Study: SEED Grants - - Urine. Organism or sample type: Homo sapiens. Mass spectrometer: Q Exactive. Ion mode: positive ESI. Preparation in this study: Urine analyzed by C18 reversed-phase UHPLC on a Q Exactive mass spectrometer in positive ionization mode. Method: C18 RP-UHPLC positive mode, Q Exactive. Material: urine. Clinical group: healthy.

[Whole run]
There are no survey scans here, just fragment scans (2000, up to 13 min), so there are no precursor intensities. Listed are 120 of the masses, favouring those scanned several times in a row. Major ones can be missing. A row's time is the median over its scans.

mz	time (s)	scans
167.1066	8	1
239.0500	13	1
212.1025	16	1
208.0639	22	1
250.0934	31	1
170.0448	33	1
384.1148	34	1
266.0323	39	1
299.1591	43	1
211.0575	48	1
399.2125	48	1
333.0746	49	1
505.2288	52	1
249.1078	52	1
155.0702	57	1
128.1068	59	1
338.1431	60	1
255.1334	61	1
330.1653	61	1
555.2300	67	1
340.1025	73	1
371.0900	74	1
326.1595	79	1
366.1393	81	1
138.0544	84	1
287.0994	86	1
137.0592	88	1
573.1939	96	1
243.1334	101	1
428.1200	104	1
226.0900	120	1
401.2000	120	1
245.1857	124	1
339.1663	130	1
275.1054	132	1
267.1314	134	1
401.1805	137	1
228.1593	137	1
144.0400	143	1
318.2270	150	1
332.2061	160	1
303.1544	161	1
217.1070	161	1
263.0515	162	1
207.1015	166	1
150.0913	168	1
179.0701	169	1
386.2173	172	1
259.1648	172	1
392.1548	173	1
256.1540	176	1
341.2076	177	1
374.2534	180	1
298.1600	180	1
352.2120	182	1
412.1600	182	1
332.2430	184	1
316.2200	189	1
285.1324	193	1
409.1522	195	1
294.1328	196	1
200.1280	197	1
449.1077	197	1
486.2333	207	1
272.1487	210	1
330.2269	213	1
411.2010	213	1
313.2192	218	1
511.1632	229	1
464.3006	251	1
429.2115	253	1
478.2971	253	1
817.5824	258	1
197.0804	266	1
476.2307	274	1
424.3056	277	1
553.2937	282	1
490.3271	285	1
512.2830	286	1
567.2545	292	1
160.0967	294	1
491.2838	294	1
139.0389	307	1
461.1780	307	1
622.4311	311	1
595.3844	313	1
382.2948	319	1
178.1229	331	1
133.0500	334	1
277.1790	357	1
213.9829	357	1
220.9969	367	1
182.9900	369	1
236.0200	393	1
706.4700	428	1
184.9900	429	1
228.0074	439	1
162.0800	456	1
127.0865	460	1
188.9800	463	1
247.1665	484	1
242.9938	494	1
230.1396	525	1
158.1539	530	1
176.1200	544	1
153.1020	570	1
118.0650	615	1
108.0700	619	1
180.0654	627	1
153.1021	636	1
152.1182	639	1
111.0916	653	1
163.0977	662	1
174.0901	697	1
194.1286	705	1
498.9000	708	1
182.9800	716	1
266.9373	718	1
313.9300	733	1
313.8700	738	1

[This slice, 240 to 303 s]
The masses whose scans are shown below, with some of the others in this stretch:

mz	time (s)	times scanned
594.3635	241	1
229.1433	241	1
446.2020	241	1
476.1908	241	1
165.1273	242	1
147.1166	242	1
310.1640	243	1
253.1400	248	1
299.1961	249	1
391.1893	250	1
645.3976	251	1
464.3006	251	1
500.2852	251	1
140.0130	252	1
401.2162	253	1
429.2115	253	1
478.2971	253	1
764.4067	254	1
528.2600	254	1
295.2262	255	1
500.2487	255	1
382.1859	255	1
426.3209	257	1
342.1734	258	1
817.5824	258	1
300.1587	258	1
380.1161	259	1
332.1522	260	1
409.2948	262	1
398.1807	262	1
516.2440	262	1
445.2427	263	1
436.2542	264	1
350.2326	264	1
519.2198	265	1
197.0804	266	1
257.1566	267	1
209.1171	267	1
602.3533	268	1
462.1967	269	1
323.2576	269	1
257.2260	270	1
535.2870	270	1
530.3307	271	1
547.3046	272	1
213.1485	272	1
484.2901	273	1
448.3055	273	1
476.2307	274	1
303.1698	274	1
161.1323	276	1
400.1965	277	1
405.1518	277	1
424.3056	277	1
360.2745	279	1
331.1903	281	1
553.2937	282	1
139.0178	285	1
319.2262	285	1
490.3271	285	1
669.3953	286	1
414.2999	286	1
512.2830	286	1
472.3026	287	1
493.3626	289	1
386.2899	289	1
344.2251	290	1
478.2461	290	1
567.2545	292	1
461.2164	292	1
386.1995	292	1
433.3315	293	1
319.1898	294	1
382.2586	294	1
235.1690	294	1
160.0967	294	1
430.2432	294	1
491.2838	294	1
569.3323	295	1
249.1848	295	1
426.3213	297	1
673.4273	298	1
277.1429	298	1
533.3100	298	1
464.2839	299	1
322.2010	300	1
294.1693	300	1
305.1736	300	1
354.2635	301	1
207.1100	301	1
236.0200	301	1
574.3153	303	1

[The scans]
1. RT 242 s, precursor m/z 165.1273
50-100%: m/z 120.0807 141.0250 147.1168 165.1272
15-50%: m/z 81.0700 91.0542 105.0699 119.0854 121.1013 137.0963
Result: Mass differences fit H2O to 147.1168, C2H4 to 137.0963, C2H6O to 119.0854. By mass alone: 147.1168 C11H15+, 137.0963 C9H13O+, 121.1013 C9H13+, 120.0807 C8H10N+, 119.0854 C9H11+, 105.0699 C8H9+, 91.0542 C7H7+, 81.0700 C6H9+. Possible markers: 120.0807 (phenylalanine immonium), 91.0542 (benzyl or tropylium). No formula scored well. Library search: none.

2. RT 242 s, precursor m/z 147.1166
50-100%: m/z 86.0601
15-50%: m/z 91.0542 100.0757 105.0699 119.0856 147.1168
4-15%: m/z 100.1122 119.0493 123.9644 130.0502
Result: Composition C11H15+; not identified further. May be an in-source fragment.

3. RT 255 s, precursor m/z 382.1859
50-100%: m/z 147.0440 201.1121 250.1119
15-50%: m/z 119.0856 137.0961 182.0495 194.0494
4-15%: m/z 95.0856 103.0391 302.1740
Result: Ion C19H28NO7+, likely [M+NH4]+ of C19H24O7; structure open. Confidence 0.78.
Peak assignments: 302.1740: C18H24NO3+ (loss of CH4O4); 201.1121: C10H17O4+ (loss of C9H11NO3); 147.0440: C9H7O2+; 137.0961: C9H13O+; 119.0856: C9H11+; 103.0391: C4H7O3+; 95.0856: C7H11+

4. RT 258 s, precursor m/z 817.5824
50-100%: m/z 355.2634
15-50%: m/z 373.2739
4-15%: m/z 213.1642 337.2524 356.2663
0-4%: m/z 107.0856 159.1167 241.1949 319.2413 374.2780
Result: Composition C48H81O10+; not identified further. Confidence 1.00. Likely class: Steroids and steroid derivatives.
Peak assignments: 373.2739: C24H37O3+; 355.2634: C24H35O2+; 337.2524: C24H33O+; 213.1642: C16H21+

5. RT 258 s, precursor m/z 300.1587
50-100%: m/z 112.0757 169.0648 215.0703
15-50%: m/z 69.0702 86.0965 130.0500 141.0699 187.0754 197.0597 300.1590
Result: Composition C18H22NO3+; not identified further. Confidence 0.93.
Peak assignments: 300.1590: precursor; 215.0703: C13H11O3+ (loss of C5H11N); 197.0597: C13H9O2+ (loss of C5H13NO); 187.0754: C12H11O2+ (loss of C6H11NO); 169.0648: C12H9O+ (loss of C6H13NO2); 141.0699: C11H9+ (loss of C7H13NO3); 130.0500: C5H8NO3+ (loss of C13H14); 112.0757: C6H10NO+ (loss of C12H12O2); 86.0965: C5H12N+; 69.0702: C5H9+

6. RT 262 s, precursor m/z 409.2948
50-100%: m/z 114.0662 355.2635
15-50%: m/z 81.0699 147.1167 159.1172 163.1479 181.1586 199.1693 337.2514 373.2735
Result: [M+H]+ of C24H40O5; a weak lead is Muricholic acid, CC(CCC(=O)O)C1CCC2C3C(O)C(O)C4CC(O)CCC4(C)C3CCC12C or something close to it. Confidence 0.55.
Peak assignments: 373.2735: C24H37O3+ (loss of 2 H2O); 355.2635: C24H35O2+ (loss of 3 H2O); 337.2514: C24H33O+; 199.1693: C12H23O2+; 181.1586: C12H21O+; 163.1479: C12H19+; 159.1172: C12H15+; 147.1167: C11H15+; 81.0699: C6H9+

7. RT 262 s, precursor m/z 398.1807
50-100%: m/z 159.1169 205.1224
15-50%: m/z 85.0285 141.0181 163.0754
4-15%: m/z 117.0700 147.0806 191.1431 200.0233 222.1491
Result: Ion C19H28NO8+, likely [M+NH4]+ of C19H24O8; structure open. Confidence 0.97.
Peak assignments: 222.1491: C13H20NO2+ (loss of C6H8O6); 205.1224: C13H17O2+ (loss of C6H11NO6); 191.1431: C13H19O+; 163.0754: C10H11O2+; 159.1169: C12H15+; 147.0806: C10H11O+; 141.0181: C6H5O4+; 117.0700: C9H9+; 85.0285: C4H5O2+

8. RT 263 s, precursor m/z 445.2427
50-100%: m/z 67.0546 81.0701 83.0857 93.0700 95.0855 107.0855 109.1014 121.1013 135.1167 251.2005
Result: Composition C22H37O9+; not identified further. Confidence 0.96.
Peak assignments: 251.2005: C16H27O2+ (loss of C6H10O7); 135.1167: C10H15+; 121.1013: C9H13+; 109.1014: C8H13+; 107.0855: C8H11+; 95.0855: C7H11+; 93.0700: C7H9+; 83.0857: C6H11+; 81.0701: C6H9+; 67.0546: C5H7+

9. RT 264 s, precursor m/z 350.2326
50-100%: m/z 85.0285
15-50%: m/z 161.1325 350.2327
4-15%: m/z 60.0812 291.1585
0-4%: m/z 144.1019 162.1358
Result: Composition C20H32NO4+; not identified further. Confidence 1.00.
Peak assignments: 350.2327: precursor; 291.1585: C17H23O4+ (loss of C3H9N); 161.1325: C12H17+ (loss of C8H15NO4); 85.0285: C4H5O2+; 60.0812: C3H10N+

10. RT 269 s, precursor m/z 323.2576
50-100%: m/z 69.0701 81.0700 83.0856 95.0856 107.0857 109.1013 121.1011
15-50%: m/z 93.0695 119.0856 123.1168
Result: Composition C20H35O3+; not identified further. Confidence 1.00.
Peak assignments: 123.1168: C9H15+; 121.1011: C9H13+; 119.0856: C9H11+; 109.1013: C8H13+; 107.0857: C8H11+; 95.0856: C7H11+; 93.0695: C7H9+; 83.0856: C6H11+; 81.0700: C6H9+; 69.0701: C5H9+

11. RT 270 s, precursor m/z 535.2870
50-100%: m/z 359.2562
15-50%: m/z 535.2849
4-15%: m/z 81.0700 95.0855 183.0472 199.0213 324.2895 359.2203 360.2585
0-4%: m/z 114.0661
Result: Ion C27H44NaO9+, likely [M+Na]+ of C27H44O9; structure open. Confidence 0.96.
Peak assignments: 535.2849: precursor; 359.2562: C21H36NaO3+ (loss of C6H8O6); 199.0213: C6H8NaO6+; 95.0855: C7H11+; 81.0700: C6H9+

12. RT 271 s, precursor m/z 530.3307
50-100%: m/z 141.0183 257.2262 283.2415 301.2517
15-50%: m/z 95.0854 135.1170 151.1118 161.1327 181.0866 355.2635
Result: Elutes with scan 11, and the two masses fit one molecule, C27H44O9, as [M+Na]+ there and [M+NH4]+ here. The ion is then C27H48NO9+.
Structure candidates for C27H44O9 [M+NH4]+, most likely first: Pregnanetriol 3a-O-b-glucuronide, CC(O)C1(O)CCC2C3CCC4CC(OC5OC(C(=O)O)C(O)C(O)C5O)CCC4(C)C3CCC21C (0.14); CC12CCC(O)CC1CCC1C2CCC2(C)C(C(CO)OC3OC(C(=O)O)C(O)C(O)C3O)CCC12 (0.04); none of these (0.82)
Peak assignments: 355.2635: C24H35O2+; 301.2517: C21H33O+; 283.2415: C21H31+; 257.2262: C19H29+; 181.0866: C10H13O3+; 161.1327: C12H17+; 151.1118: C10H15O+; 141.0183: C6H5O4+; 135.1170: C10H15+; 95.0854: C7H11+

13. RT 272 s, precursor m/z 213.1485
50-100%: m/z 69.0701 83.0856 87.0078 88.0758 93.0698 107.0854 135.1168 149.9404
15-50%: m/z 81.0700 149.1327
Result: Mass differences fit CH2O2 + H2O to 149.1327. By mass alone: 149.1327 C11H17+, 135.1168 C10H15+, 107.0854 C8H11+, 93.0698 C7H9+, 87.0078 C3H3O3+, 83.0856 C6H11+, 81.0700 C6H9+, 69.0701 C5H9+. No formula scored well. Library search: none.

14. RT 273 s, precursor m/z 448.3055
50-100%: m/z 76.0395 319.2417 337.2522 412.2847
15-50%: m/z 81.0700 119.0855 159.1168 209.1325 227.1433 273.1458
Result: [M+H-H2O]+ of glycocholic acid (C26H43NO6); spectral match. C(=O)(CCC(C)C1CCC2C3C(O)CC4CC(O)CCC4(C)C3CC(O)C12C)NCC(=O)O.
Peak assignments: 412.2847: C26H38NO3+ (loss of 2 H2O); 337.2522: C24H33O+; 319.2417: C24H31+; 227.1433: C16H19O+; 209.1325: C16H17+; 159.1168: C12H15+; 119.0855: C9H11+; 81.0700: C6H9+; 76.0395: C2H6NO2+

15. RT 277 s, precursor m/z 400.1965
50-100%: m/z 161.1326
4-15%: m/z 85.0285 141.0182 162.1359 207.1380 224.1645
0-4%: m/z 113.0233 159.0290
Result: [M+NH4]+ of C19H26O8; probably CC(C)Cc1ccc(C(C)C(=O)OC2OC(C(=O)O)C(O)C(O)C2O)cc1 or a near isomer. Confidence 0.71.
Peak assignments: 224.1645: C13H22NO2+ (loss of C6H8O6); 207.1380: C13H19O2+ (loss of C6H11NO6); 161.1326: C12H17+; 141.0182: C6H5O4+; 85.0285: C4H5O2+

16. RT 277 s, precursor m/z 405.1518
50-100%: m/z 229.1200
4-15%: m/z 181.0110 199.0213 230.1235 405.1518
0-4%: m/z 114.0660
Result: Comes out with scan 15, and the two masses fit one molecule, C19H26O8, as [M+NH4]+ there and [M+Na]+ here. That would make the ion C19H26NaO8+.
Structure candidates for C19H26O8 [M+Na]+, most likely first: CC(C)Cc1ccc(C(C)C(=O)OC2OC(C(=O)O)C(O)C(O)C2O)cc1 (0.48); none of these (0.52)
Peak assignments: 405.1518: precursor; 229.1200: C13H18NaO2+ (loss of C6H8O6); 199.0213: C6H8NaO6+; 181.0110: C6H6NaO5+

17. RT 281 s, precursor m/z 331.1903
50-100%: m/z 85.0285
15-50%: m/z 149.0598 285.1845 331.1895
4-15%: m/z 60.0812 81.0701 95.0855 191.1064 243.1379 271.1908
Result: Composition C20H27O4+; not identified further. Confidence 1.00.
Peak assignments: 331.1895: precursor; 285.1845: C19H25O2+ (loss of CH2O2); 243.1379: C16H19O2+ (loss of C4H8O2); 191.1064: C12H15O2+ (loss of C8H12O2); 149.0598: C9H9O2+ (loss of C11H18O2); 95.0855: C7H11+; 85.0285: C4H5O2+; 81.0701: C6H9+

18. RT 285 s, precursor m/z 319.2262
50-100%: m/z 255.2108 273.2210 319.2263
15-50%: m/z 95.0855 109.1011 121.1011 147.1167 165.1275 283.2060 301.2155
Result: Composition C20H31O3+; not identified further. Confidence 1.00.
Peak assignments: 319.2263: precursor; 301.2155: C20H29O2+ (loss of H2O); 283.2060: C20H27O+ (loss of 2 H2O); 273.2210: C19H29O+ (loss of CH2O2); 255.2108: C19H27+ (loss of CH2O2 + H2O); 165.1275: C11H17O+ (loss of C9H14O2); 147.1167: C11H15+ (loss of C9H16O3); 121.1011: C9H13+ (loss of C11H18O3); 109.1011: C8H13+; 95.0855: C7H11+

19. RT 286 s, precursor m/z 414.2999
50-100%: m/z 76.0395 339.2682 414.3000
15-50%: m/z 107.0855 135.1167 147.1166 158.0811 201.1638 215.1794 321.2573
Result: C26H43NO5, seen as [M+H-2H2O]+. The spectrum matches Glycoursodeoxycholic acid, CC(CCC(=O)NCC(=O)O)C1CCC2C3C(O)CC4CC(O)CCC4(C)C3CCC12C (MSI level 2).
Peak assignments: 414.3000: precursor; 339.2682: C24H35O+ (loss of C2H5NO2); 321.2573: C24H33+ (loss of C2H7NO3); 215.1794: C16H23+ (loss of C10H17NO3); 201.1638: C15H21+; 158.0811: C7H12NO3+ (piece *C(C)CCC(=O)NCC(=O)O); 147.1166: C11H15+; 135.1167: C10H15+; 107.0855: C8H11+; 76.0395: C2H6NO2+

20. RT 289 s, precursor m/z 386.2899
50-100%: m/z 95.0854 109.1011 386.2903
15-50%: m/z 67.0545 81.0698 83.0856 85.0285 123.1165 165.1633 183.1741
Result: Composition C21H40NO5+; not identified further. Confidence 1.00.
Peak assignments: 386.2903: precursor; 183.1741: C12H23O+; 165.1633: C12H21+; 123.1165: C9H15+; 109.1011: C8H13+; 95.0854: C7H11+; 85.0285: C4H5O2+; 83.0856: C6H11+; 81.0698: C6H9+; 67.0545: C5H7+

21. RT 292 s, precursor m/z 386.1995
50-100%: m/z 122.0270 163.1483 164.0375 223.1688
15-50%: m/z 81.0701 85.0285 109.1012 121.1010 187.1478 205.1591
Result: Ion formula probably C19H32NO5S+. Confidence 0.57.
Peak assignments: 223.1688: C14H23O2+ (loss of C5H9NO3S); 205.1591: C14H21O+ (loss of C5H11NO4S); 187.1478: C14H19+ (loss of C5H13NO5S); 164.0375: C5H10NO3S+; 163.1483: C12H19+; 122.0270: C3H8NO2S+; 121.1010: C9H13+; 109.1012: C8H13+; 85.0285: C4H5O2+; 81.0701: C6H9+

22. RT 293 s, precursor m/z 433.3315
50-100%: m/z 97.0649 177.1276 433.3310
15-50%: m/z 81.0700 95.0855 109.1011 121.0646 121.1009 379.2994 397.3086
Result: Composition C27H45O4+; not identified further. Confidence 0.99.
Peak assignments: 433.3310: precursor; 397.3086: C27H41O2+ (loss of 2 H2O); 379.2994: C27H39O+ (loss of 3 H2O); 177.1276: C12H17O+; 121.1009: C9H13+; 121.0646: C8H9O+; 109.1011: C8H13+; 97.0649: C6H9O+; 95.0855: C7H11+; 81.0700: C6H9+

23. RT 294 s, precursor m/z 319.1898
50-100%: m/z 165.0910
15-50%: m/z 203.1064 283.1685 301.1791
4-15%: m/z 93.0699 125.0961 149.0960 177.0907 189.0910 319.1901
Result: Composition C19H27O4+; not identified further. Confidence 1.00.
Peak assignments: 319.1901: precursor; 301.1791: C19H25O3+ (loss of H2O); 283.1685: C19H23O2+ (loss of 2 H2O); 203.1064: C13H15O2+ (loss of C6H12O2); 189.0910: C12H13O2+ (loss of C7H14O2); 177.0907: C11H13O2+ (loss of C8H14O2); 165.0910: C10H13O2+ (loss of C9H14O2); 149.0960: C10H13O+ (loss of C9H14O3); 125.0961: C8H13O+ (loss of C11H14O3); 93.0699: C7H9+

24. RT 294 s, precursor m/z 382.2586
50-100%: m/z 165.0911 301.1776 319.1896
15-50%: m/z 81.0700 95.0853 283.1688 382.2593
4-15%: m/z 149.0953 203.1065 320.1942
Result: Composition C21H36NO5+; not identified further. Confidence 0.99.
Peak assignments: 382.2593: precursor; 319.1896: C19H27O4+; 283.1688: C19H23O2+; 203.1065: C13H15O2+; 165.0911: C10H13O2+; 149.0953: C10H13O+; 95.0853: C7H11+; 81.0700: C6H9+

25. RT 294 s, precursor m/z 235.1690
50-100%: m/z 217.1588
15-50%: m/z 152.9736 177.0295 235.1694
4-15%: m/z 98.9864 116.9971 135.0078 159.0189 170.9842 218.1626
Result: Composition C15H23O2+; not identified further. Confidence 0.98.
Structure candidates for C15H22O2 [M+H]+, most likely first: Coprinol, Cc1c(O)c2c(c(C)c1CCO)CC(C)(C)C2 (0.09); CC1CCC2C(C(=O)O)=CC3CC(C)(C)CC132 (0.05); none of these (0.86)
Peak assignments: 235.1694: precursor; 217.1588: C15H21O+ (loss of H2O)

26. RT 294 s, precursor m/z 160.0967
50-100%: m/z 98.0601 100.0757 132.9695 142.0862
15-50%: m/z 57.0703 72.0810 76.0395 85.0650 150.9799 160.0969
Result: Ion C7H14NO3+, likely [M+H]+ of C7H13NO3; structure open. Confidence 0.94.
Structure candidates for C7H13NO3 [M+H]+, most likely first: Gly-C5:0, CCCCC(=O)NCC(=O)O (0.08); Isovalerylglycine, CC(C)CC(=O)NCC(=O)O (0.05); 2-methylbutyrylglycine, CCC(C)C(=O)NCC(=O)O (0.03); none of these (0.84)
Peak assignments: 160.0969: precursor; 142.0862: C7H12NO2+ (loss of H2O); 100.0757: C5H10NO+ (loss of C2H4O2); 98.0601: C5H8NO+ (loss of C2H6O2); 85.0650: C5H9O+ (loss of C2H5NO2); 76.0395: C2H6NO2+ (loss of C5H8O); 72.0810: C4H10N+ (loss of C3H4O3); 57.0703: C4H9+ (loss of C3H5NO3)

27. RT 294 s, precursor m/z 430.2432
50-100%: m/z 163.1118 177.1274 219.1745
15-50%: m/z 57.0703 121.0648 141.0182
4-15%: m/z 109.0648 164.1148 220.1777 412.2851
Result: Ion C21H36NO8+, likely [M+NH4]+ of C21H32O8; structure open. Confidence 0.95.
Peak assignments: 219.1745: C15H23O+; 177.1274: C12H17O+; 163.1118: C11H15O+; 141.0182: C6H5O4+; 121.0648: C8H9O+; 109.0648: C7H9O+; 57.0703: C4H9+

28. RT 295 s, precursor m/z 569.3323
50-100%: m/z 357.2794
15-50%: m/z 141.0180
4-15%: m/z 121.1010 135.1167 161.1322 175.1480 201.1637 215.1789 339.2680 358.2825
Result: Tentative: 23-carboxy-7-hydroxy-24-norcholan-3-yl b-D-glucopyranosiduronic acid (C30H48O10, [M+H]+), CC(CCC(=O)O)C1CCC2C3C(O)CC4CC(OC5OC(C(=O)O)C(O)C(O)C5O)CCC4(C)C3CCC12C, or a close isomer. The isomer CC(CCC(=O)O)C1CCC2C3CCC4CC(OC5OC(C(=O)O)C(O)C(O)C5O)CCC4(C)C3CC(O)C12C fits about as well.
Peak assignments: 357.2794: C24H37O2+; 339.2680: C24H35O+; 215.1789: C16H23+; 201.1637: C15H21+; 175.1480: C13H19+; 161.1322: C12H17+; 141.0180: C6H5O4+; 135.1167: C10H15+; 121.1010: C9H13+

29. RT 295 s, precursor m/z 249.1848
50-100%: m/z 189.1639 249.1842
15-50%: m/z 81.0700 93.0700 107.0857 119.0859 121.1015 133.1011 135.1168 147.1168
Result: Composition C16H25O2+; not identified further. Confidence 1.00.
Peak assignments: 249.1842: precursor; 189.1639: C14H21+ (loss of C2H4O2); 147.1168: C11H15+ (loss of C5H10O2); 135.1168: C10H15+ (loss of C6H10O2); 133.1011: C10H13+ (loss of C6H12O2); 121.1015: C9H13+ (loss of C7H12O2); 119.0859: C9H11+ (loss of C7H14O2); 107.0857: C8H11+ (loss of C8H14O2); 93.0700: C7H9+ (loss of C9H16O2); 81.0700: C6H9+ (loss of C10H16O2)

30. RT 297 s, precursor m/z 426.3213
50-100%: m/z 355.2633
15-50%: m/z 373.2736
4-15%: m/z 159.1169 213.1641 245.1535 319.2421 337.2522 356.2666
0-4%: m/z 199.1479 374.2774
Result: Putatively cholic acid (C24H40O5, [M+NH4]+): OC1CCC2(C)C(C1)CC(O)C1C2CC(O)C2(C)C(C(C)CCC(=O)O)CCC12.
Peak assignments: 373.2736: C24H37O3+ (loss of 2 H2O + NH3); 355.2633: C24H35O2+; 337.2522: C24H33O+; 213.1641: C16H21+; 199.1479: C15H19+; 159.1169: C12H15+

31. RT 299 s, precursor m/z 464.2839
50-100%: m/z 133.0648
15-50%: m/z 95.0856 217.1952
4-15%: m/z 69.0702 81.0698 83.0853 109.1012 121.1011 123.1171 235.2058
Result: By mass alone: 123.1171 C9H15+, 121.1011 C9H13+, 109.1012 C8H13+, 95.0856 C7H11+, 83.0853 C6H11+, 81.0698 C6H9+, 69.0702 C5H9+. Ranked ion formulas (unconfirmed): C22H42NO9+ 0.41; C26H42NO4S+ 0.10. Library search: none.

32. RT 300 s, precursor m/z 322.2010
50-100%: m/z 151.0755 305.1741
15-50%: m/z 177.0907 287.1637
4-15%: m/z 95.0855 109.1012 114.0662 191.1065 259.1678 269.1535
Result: Ion C18H28NO4+, likely [M+NH4]+ of C18H24O4; structure open. Confidence 0.97.
Structure candidates for C18H24O4 [M+NH4]+, most likely first: CC(=CCCC1(C)CCc2cc(O)c(C)c(C)c2O1)C(=O)O (in silico) (0.15); none of these (0.85)
Peak assignments: 305.1741: C18H25O4+ (loss of NH3); 287.1637: C18H23O3+ (loss of H2O + NH3); 269.1535: C18H21O2+ (loss of 2 H2O + NH3); 191.1065: C12H15O2+ (loss of C6H13NO2); 177.0907: C11H13O2+ (loss of C7H15NO2); 151.0755: C9H11O2+ (loss of C9H17NO2); 109.1012: C8H13+; 95.0855: C7H11+

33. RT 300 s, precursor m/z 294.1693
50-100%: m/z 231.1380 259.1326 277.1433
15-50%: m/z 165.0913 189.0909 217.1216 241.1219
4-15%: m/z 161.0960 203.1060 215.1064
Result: Ion C16H24NO4+, likely [M+NH4]+ of C16H20O4; structure open. Confidence 0.97.
Structure candidates for C16H20O4 [M+NH4]+, most likely first: CC1=C(C)C(=O)C(CCC2(C)CCC(=O)O2)=C(C)C1=O (0.24); CC(=CCC1=C(C)C(=O)C(C)=C(C)C1=O)CCC(=O)O (0.16); none of these (0.60)
Peak assignments: 277.1433: C16H21O4+ (loss of NH3); 259.1326: C16H19O3+ (loss of H2O + NH3); 241.1219: C16H17O2+ (loss of 2 H2O + NH3); 231.1380: C15H19O2+ (loss of CH5NO2); 217.1216: C14H17O2+ (loss of C2H7NO2); 215.1064: C14H15O2+; 203.1060: C13H15O2+ (loss of C3H9NO2); 189.0909: C12H13O2+ (loss of C4H11NO2); 165.0913: C10H13O2+ (loss of C6H11NO2); 161.0960: C11H13O+ (loss of C5H11NO3)

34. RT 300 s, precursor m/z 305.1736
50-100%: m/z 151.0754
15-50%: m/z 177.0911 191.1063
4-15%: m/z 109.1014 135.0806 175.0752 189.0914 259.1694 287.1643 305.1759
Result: Elutes with scan 32, and together they fit one molecule, C18H24O4, as [M+NH4]+ there and [M+H]+ here. The ion is then C18H25O4+.
Peak assignments: 305.1759: precursor; 287.1643: C18H23O3+ (loss of H2O); 259.1694: C17H23O2+ (loss of CH2O2); 191.1063: C12H15O2+ (loss of C6H10O2); 189.0914: C12H13O2+ (loss of C6H12O2); 177.0911: C11H13O2+ (loss of C7H12O2); 175.0752: C11H11O2+ (loss of C7H14O2); 151.0754: C9H11O2+ (loss of C9H14O2); 135.0806: C9H11O+ (loss of C9H14O3); 109.1014: C8H13+ (loss of C10H12O4)

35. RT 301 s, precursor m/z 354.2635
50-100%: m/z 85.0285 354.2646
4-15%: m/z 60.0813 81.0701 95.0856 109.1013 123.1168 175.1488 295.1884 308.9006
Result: Fragments are those of a acylcarnitine. Mass fits CAR 13:2, C20H35NO4, as [M+H]+. Double-bond position and branching are not determined.
Peak assignments: 354.2646: precursor; 175.1488: C13H19+ (loss of C7H17NO4); 123.1168: C9H15+; 109.1013: C8H13+; 95.0856: C7H11+; 85.0285: C4H5O2+; 81.0701: C6H9+; 60.0813: C3H10N+

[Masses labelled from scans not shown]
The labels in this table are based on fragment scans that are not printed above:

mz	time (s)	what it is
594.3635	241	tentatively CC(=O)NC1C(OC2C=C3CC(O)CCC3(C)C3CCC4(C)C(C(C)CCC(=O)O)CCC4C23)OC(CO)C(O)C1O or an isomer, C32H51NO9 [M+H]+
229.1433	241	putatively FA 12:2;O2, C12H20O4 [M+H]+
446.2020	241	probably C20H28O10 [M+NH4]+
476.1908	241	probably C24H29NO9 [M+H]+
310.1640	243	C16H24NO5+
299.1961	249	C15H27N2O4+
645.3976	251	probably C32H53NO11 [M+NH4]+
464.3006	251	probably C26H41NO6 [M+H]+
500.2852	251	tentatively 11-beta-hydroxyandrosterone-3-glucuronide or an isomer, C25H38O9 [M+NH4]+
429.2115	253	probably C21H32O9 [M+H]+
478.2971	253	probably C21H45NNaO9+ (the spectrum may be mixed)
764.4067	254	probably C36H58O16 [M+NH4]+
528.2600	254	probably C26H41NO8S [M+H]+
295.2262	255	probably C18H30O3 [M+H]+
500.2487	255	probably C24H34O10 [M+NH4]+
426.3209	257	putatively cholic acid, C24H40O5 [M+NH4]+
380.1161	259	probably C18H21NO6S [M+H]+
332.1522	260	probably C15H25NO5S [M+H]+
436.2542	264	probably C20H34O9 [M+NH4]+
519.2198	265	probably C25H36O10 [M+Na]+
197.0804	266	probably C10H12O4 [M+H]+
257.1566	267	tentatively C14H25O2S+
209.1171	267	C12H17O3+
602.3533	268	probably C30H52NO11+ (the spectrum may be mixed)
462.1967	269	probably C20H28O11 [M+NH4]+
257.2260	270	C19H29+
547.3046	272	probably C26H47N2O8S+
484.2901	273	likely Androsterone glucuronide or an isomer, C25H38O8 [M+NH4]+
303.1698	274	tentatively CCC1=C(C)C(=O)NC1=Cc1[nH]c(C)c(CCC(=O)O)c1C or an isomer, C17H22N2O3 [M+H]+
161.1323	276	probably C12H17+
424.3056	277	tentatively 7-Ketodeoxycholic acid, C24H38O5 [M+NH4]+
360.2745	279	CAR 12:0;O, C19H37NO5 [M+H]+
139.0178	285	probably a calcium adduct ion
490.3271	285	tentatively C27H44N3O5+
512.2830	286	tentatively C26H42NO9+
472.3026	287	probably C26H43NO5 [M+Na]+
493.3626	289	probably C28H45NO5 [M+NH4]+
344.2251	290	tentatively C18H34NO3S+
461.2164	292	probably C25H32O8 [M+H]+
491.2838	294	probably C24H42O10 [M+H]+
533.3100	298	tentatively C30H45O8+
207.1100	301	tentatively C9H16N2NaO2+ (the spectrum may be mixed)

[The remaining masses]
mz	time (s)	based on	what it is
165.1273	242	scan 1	no label
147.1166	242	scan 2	probably C11H15+
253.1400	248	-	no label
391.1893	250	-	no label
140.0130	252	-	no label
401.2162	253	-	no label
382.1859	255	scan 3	probably C19H24O7 [M+NH4]+
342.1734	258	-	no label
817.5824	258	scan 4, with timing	probably [2M+H]+ of the molecule that gives 426.3209 (putatively cholic acid)
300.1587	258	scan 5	C18H22NO3+
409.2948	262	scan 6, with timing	tentatively Muricholic acid or an isomer, C24H40O5 [M+H]+, though it may just be [M+H]+ of the molecule that gives 426.3209 (putatively cholic acid)
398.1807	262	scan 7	probably C19H24O8 [M+NH4]+
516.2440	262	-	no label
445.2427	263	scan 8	C22H37O9+
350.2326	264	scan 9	C20H32NO4+
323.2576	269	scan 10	C20H35O3+
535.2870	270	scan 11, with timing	probably [M+Na]+ of the molecule that gives 530.3307 (C27H44O9)
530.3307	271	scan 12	probably C27H44O9 [M+NH4]+
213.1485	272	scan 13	no label
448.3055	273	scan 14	putatively glycocholic acid, C26H43NO6 [M+H-H2O]+
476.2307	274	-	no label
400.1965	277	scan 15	likely CC(C)Cc1ccc(C(C)C(=O)OC2OC(C(=O)O)C(O)C(O)C2O)cc1 or an isomer, C19H26O8 [M+NH4]+
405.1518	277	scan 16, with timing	probably [M+Na]+ of the molecule that gives 400.1965 (C19H26O8)
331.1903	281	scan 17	C20H27O4+
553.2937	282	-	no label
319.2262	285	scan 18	C20H31O3+
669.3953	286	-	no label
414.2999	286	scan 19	putatively Glycoursodeoxycholic acid, C26H43NO5 [M+H-2H2O]+
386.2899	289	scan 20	C21H40NO5+
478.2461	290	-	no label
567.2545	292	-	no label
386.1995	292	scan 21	tentatively C19H32NO5S+
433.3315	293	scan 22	C27H45O4+
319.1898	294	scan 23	C19H27O4+
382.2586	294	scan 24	C21H36NO5+
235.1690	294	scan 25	C15H23O2+
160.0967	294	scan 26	probably C7H13NO3 [M+H]+
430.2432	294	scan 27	probably C21H32O8 [M+NH4]+
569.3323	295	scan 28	tentatively 23-carboxy-7-hydroxy-24-norcholan-3-yl b-D-glucopyranosiduronic acid or an isomer, C30H48O10 [M+H]+
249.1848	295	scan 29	C16H25O2+
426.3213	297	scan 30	putatively cholic acid, C24H40O5 [M+NH4]+
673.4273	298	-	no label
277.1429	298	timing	probably [M+H]+ of the molecule that gives 294.1693 (C16H20O4)
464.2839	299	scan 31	no label
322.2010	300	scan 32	probably C18H24O4 [M+NH4]+
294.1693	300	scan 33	probably C16H20O4 [M+NH4]+
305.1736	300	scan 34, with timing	probably [M+H]+ of the molecule that gives 322.2010 (C18H24O4)
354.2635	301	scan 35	CAR 13:2, C20H35NO4 [M+H]+
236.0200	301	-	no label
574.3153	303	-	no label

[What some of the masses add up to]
- At 257 s, 2 masses probably come from one molecule, putatively cholic acid (C24H40O5): 426.3209 [M+NH4]+ and 817.5824 [2M+H]+.
- At 271 s, 2 masses probably come from one molecule, C27H44O9: 530.3307 [M+NH4]+ and 535.2870 [M+Na]+.
- At 277 s, 2 masses probably come from one molecule, likely CC(C)Cc1ccc(C(C)C(=O)OC2OC(C(=O)O)C(O)C(O)C2O)cc1 or an isomer (C19H26O8): 400.1965 [M+NH4]+ and 405.1518 [M+Na]+.
- At 300 s, 2 masses probably come from one molecule, C18H24O4: 322.2010 [M+NH4]+ and 305.1736 [M+H]+.
- At 300 s, 2 masses probably come from one molecule, C16H20O4: 294.1693 [M+NH4]+ and 277.1429 [M+H]+.